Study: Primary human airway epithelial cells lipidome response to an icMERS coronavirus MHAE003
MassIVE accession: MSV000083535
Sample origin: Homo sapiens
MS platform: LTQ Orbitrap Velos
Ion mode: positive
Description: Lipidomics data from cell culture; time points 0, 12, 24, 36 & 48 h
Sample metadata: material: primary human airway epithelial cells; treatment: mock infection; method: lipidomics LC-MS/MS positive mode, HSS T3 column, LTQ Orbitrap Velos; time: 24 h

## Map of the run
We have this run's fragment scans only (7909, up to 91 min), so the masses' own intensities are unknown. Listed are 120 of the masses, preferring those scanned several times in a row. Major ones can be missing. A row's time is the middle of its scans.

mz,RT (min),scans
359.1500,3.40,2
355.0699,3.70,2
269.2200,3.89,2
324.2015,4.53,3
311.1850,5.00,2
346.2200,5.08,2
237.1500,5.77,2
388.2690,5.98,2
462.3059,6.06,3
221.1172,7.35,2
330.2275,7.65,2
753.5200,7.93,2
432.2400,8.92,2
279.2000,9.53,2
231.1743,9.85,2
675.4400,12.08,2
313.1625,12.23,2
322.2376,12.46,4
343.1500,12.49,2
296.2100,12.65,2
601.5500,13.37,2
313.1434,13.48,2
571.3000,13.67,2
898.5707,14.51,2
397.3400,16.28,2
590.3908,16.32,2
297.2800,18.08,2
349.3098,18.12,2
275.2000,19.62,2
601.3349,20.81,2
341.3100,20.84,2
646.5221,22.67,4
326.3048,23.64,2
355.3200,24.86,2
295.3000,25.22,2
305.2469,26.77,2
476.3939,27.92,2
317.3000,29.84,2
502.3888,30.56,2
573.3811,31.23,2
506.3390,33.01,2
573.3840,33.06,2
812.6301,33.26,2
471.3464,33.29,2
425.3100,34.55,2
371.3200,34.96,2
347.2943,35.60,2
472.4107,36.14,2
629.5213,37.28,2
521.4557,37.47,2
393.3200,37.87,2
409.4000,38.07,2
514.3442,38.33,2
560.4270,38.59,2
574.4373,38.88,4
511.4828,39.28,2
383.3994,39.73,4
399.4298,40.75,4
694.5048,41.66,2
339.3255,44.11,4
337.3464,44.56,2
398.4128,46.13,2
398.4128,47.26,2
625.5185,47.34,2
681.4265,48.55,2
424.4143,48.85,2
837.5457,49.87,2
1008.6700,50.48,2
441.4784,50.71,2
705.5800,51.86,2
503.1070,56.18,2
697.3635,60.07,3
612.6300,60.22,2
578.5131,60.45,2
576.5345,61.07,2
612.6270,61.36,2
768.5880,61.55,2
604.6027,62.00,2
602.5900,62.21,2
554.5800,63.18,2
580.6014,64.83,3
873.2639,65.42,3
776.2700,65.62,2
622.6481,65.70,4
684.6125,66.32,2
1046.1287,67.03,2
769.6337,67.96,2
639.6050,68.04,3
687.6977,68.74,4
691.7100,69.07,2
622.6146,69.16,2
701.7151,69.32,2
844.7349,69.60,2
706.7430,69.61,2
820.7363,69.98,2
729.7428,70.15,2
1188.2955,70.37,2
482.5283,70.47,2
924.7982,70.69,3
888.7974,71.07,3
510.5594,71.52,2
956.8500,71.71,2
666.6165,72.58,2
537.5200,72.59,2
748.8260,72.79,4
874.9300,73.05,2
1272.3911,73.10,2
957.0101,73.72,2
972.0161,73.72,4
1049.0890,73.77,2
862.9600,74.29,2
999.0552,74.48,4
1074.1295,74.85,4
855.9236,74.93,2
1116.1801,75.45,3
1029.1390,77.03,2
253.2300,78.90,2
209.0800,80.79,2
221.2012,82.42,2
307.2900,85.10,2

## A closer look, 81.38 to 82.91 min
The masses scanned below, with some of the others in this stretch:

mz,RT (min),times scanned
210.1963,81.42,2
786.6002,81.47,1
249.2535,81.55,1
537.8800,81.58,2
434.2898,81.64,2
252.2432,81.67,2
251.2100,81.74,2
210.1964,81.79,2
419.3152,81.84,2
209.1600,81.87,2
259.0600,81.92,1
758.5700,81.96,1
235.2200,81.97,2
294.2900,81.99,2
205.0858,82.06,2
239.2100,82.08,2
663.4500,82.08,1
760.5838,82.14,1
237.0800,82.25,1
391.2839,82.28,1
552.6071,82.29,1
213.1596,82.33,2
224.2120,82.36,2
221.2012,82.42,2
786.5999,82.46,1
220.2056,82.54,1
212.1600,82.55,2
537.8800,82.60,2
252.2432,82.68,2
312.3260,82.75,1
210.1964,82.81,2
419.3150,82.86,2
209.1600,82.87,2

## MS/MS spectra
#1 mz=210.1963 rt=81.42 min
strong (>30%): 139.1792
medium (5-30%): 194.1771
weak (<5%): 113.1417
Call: Ion formula C12H24N3+; adduct and structure open. This scan alone may not settle the call. Some main peaks are unassigned, so the spectrum may be mixed.

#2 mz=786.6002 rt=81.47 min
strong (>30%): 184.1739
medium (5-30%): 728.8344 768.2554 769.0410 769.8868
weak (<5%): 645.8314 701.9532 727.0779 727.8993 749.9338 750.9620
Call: Tentative composition C44H85NO8P+. Some main peaks are unassigned, so the spectrum may be mixed.

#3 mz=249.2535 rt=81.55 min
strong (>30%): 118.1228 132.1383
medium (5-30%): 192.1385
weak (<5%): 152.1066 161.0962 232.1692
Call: Low-mass fragments fit 132.1383 C7H18NO+, 118.1228 C6H16NO+.

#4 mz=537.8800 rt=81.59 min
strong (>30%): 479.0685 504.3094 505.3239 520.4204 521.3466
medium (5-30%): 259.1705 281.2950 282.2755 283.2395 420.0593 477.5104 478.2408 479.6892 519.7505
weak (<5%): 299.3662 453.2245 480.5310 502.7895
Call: Reads as inorganic or metal-containing ion. This scan alone may not settle the call. Estimated probability 0.78.

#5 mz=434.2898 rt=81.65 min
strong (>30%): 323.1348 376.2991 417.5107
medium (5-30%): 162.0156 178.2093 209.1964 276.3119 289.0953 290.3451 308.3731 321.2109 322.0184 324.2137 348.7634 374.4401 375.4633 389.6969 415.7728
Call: Tentative composition C25H40NO5+. This scan alone may not settle the call. Some main peaks are unassigned, so the spectrum may be mixed.

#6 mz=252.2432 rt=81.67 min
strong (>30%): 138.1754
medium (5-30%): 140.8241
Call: Ion formula C15H30N3+; adduct and structure open. This scan alone may not settle the call. Some main peaks are unassigned, so the spectrum may be mixed.

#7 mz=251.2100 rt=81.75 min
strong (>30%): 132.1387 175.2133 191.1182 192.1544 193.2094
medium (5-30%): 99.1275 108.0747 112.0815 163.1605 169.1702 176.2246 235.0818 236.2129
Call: Low-mass fragments fit 169.1702 C10H21N2+, 132.1387 C7H18NO+.

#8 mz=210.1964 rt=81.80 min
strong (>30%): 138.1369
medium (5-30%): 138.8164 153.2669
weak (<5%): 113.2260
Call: Ion formula C12H24N3+; adduct and structure open. This scan alone may not settle the call. Some main peaks are unassigned, so the spectrum may be mixed.

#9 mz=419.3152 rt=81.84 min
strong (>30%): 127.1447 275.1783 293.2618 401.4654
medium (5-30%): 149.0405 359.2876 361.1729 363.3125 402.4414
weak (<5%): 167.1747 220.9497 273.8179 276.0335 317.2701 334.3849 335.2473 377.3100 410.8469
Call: Tentative composition C26H43O4+. This scan alone may not settle the call. Some main peaks are unassigned, so the spectrum may be mixed.

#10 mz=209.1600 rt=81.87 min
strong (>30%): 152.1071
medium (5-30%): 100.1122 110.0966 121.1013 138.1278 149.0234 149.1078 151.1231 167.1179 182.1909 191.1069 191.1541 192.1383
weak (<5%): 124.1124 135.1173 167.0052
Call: No annotation.

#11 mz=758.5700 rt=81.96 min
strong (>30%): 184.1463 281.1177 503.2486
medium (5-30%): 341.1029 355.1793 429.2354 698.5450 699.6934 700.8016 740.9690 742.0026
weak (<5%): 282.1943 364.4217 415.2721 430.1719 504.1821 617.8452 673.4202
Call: Tentative composition C42H81NO8P+. Estimated probability 0.61.
Peak assignments:
- 698.5450 C40H77NO6P+
- 281.1177 C18H17O3+

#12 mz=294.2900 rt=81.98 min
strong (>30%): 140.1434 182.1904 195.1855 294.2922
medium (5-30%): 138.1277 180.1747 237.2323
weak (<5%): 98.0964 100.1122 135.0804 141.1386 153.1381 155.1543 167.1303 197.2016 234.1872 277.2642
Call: Likely formula C18H35N3 ([M+H]+, ion C18H36N3+). Estimated probability 0.87.
Peak assignments:
- 294.2922 C18H36N3+ (precursor)
- 237.2323 C15H29N2+
- 195.1855 C12H23N2+
- 182.1904 C12H24N+
- 180.1747 C12H22N+
- 140.1434 C9H18N+
- 138.1277 C9H16N+
- 100.1122 C6H14N+
- 98.0964 C6H12N+

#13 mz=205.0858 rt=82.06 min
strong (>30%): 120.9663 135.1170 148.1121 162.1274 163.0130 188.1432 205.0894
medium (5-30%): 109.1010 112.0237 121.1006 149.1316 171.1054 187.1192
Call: No confident match or formula.

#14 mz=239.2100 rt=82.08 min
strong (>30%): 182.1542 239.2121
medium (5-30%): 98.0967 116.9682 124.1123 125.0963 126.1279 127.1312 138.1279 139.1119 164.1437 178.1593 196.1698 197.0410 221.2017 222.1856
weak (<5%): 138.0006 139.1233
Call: Likely formula C14H26N2O ([M+H]+, ion C14H27N2O+). Estimated probability 0.71.
Peak assignments:
- 239.2121 C14H27N2O+ (precursor)
- 222.1856 C14H24NO+
- 221.2017 C14H25N2+
- 196.1698 C12H22NO+
- 182.1542 C11H20NO+
- 178.1593 C12H20N+
- 164.1437 C11H18N+
- 139.1233 C8H15N2+
- 139.1119 C9H15O+
- 138.1279 C9H16N+
- 126.1279 C8H16N+
- 125.0963 C8H13O+
- 124.1123 C8H14N+
- 98.0967 C6H12N+

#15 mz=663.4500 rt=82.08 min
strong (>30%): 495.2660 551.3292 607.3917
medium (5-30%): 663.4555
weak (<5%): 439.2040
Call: Likely Tris(2,4-di-tert-butylphenyl)phosphate, CC(C)(C)c1ccc(OP(=O)(Oc2ccc(C(C)(C)C)cc2C(C)(C)C)Oc2ccc(C(C)(C)C)cc2C(C)(C)C)c(C(C)(C)C)c1 (C42H63O4P, [M+H]+). Estimated probability 0.80. Likely class: Organic phosphoric acids and derivatives.
Ranked candidates for C42H63O4P [M+H]+:
- Tris(2,4-di-tert-butylphenyl)phosphate, CC(C)(C)c1ccc(OP(=O)(Oc2ccc(C(C)(C)C)cc2C(C)(C)C)Oc2ccc(C(C)(C)C)cc2C(C)(C)C)c(C(C)(C)C)c1 0.80
- tris(3,5-ditert-butylphenyl) phosphate, CC(C)(C)c1cc(OP(=O)(Oc2cc(C(C)(C)C)cc(C(C)(C)C)c2)Oc2cc(C(C)(C)C)cc(C(C)(C)C)c2)cc(C(C)(C)C)c1 0.04
- other 0.16
Peak assignments:
- 663.4555 C42H64O4P+ (precursor)
- 607.3917 C38H56O4P+
- 551.3292 C34H48O4P+
- 495.2660 C30H40O4P+
- 439.2040 C26H32O4P+

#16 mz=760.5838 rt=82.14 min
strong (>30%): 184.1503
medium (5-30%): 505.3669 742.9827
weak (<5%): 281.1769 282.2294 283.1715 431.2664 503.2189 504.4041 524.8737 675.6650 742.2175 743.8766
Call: Ion formula C42H83NO8P+; adduct and structure open. This scan alone may not settle the call. Some main peaks are unassigned, so the spectrum may be mixed.

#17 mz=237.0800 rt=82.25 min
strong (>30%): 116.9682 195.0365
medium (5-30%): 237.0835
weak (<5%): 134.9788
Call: Reads as inorganic or metal-containing ion. Estimated probability 0.93.

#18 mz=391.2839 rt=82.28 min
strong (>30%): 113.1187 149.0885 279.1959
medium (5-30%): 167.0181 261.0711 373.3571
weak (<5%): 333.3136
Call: Tentative composition C24H39O4+. Some main peaks are unassigned, so the spectrum may be mixed.

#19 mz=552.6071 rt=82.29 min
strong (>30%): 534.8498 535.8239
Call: Tentative composition C37H78NO+.

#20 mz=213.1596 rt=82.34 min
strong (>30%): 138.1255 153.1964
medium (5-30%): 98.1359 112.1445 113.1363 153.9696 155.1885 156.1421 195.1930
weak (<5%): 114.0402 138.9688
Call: Ion formula C11H21N2O2+; adduct and structure open. This scan alone may not settle the call. Some main peaks are unassigned, so the spectrum may be mixed.

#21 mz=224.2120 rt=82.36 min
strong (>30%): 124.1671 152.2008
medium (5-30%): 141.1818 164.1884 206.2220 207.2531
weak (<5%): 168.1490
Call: Ion formula C13H26N3+; adduct and structure open. This scan alone may not settle the call. Some main peaks are unassigned, so the spectrum may be mixed.

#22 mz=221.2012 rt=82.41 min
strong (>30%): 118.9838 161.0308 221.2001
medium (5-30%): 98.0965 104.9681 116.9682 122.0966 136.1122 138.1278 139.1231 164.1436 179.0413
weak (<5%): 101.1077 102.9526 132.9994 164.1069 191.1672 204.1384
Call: Tentative composition C14H25N2+. Another ion of the same compound would help confirm this.

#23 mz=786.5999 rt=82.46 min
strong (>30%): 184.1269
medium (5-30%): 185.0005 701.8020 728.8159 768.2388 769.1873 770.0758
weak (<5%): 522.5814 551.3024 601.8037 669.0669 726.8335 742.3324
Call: Tentative composition C44H85NO8P+. Some main peaks are unassigned, so the spectrum may be mixed.

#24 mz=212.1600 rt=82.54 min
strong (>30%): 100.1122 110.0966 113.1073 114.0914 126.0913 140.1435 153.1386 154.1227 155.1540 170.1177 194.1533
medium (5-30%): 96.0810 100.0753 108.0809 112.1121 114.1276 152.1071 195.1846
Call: Low-mass fragments fit 114.1276 C7H16N+.

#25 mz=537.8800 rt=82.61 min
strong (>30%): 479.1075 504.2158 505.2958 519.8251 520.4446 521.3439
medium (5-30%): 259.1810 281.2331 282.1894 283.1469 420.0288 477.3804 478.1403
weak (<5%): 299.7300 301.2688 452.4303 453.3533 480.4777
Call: Reads as inorganic or metal-containing ion. This scan alone may not settle the call. Estimated probability 0.78.

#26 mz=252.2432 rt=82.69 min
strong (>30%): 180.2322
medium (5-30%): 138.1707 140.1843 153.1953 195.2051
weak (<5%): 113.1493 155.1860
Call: Ion formula C15H30N3+; adduct and structure open. This scan alone may not settle the call. Some main peaks are unassigned, so the spectrum may be mixed.

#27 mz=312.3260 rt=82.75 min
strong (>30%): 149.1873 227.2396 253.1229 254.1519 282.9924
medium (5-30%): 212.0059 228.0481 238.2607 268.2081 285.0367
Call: Tentative composition C20H42NO+. Some main peaks are unassigned, so the spectrum may be mixed.

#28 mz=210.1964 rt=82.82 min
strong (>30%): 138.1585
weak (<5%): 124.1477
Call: Ion formula C12H24N3+; adduct and structure open. This scan alone may not settle the call. Some main peaks are unassigned, so the spectrum may be mixed.

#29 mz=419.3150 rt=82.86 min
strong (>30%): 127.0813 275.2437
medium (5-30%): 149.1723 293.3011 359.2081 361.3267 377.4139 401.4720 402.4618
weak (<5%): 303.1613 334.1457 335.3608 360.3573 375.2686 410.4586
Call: Tentative composition C26H43O4+. This scan alone may not settle the call. Some main peaks are unassigned, so the spectrum may be mixed.

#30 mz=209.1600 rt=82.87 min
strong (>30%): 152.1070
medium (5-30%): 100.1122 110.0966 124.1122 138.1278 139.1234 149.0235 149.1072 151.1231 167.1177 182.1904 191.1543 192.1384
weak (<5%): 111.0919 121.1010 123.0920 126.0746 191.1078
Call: Unassigned.

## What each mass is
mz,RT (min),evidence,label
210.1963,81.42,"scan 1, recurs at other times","probably C12H24N3+ (the spectrum may be mixed) (perhaps background, or a peak's tail)"
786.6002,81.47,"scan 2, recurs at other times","tentatively C44H85NO8P+ (the spectrum may be mixed) (perhaps background, or a peak's tail)"
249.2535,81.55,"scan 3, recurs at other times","unlabelled (perhaps background, or a peak's tail)"
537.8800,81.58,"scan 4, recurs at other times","probably an inorganic or metal-containing ion (perhaps background, or a peak's tail)"
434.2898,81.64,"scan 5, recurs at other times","tentatively C25H40NO5+ (the spectrum may be mixed) (perhaps background, or a peak's tail)"
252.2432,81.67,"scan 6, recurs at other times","probably C15H30N3+ (the spectrum may be mixed) (perhaps background, or a peak's tail)"
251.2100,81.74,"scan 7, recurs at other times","unlabelled (perhaps background, or a peak's tail)"
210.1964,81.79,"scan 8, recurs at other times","probably C12H24N3+ (the spectrum may be mixed) (perhaps background, or a peak's tail)"
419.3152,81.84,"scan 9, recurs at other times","tentatively C26H43O4+ (the spectrum may be mixed) (perhaps background, or a peak's tail)"
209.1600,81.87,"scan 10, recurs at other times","unlabelled (perhaps background, or a peak's tail)"
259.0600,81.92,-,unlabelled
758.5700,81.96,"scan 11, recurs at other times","tentatively C42H81NO8P+ (perhaps background, or a peak's tail)"
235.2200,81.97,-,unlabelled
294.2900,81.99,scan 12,probably C18H35N3 [M+H]+
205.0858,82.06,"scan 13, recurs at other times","unlabelled (perhaps background, or a peak's tail)"
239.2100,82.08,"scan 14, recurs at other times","probably C14H26N2O [M+H]+ (perhaps background, or a peak's tail)"
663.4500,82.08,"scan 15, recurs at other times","likely Tris(2,4-di-tert-butylphenyl)phosphate, C42H63O4P [M+H]+, usually a lab contaminant (perhaps background, or a peak's tail)"
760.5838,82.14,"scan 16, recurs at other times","probably C42H83NO8P+ (the spectrum may be mixed) (perhaps background, or a peak's tail)"
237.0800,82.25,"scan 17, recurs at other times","probably an inorganic or metal-containing ion (perhaps background, or a peak's tail)"
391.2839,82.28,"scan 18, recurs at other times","tentatively C24H39O4+ (the spectrum may be mixed) (perhaps background, or a peak's tail)"
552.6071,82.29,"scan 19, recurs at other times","tentatively C37H78NO+ (perhaps background, or a peak's tail)"
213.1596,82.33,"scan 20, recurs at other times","probably C11H21N2O2+ (the spectrum may be mixed) (perhaps background, or a peak's tail)"
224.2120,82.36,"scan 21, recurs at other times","probably C13H26N3+ (the spectrum may be mixed) (perhaps background, or a peak's tail)"
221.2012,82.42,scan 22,tentatively C14H25N2+
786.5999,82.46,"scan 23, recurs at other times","tentatively C44H85NO8P+ (the spectrum may be mixed) (perhaps background, or a peak's tail)"
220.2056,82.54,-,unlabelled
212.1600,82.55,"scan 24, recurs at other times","unlabelled (perhaps background, or a peak's tail)"
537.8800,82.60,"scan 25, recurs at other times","probably an inorganic or metal-containing ion (perhaps background, or a peak's tail)"
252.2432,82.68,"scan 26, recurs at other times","probably C15H30N3+ (the spectrum may be mixed) (perhaps background, or a peak's tail)"
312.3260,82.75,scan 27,tentatively C20H42NO+ (the spectrum may be mixed)
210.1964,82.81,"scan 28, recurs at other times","probably C12H24N3+ (the spectrum may be mixed) (perhaps background, or a peak's tail)"
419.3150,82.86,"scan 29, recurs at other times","tentatively C26H43O4+ (the spectrum may be mixed) (perhaps background, or a peak's tail)"
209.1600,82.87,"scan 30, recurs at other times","unlabelled (perhaps background, or a peak's tail)"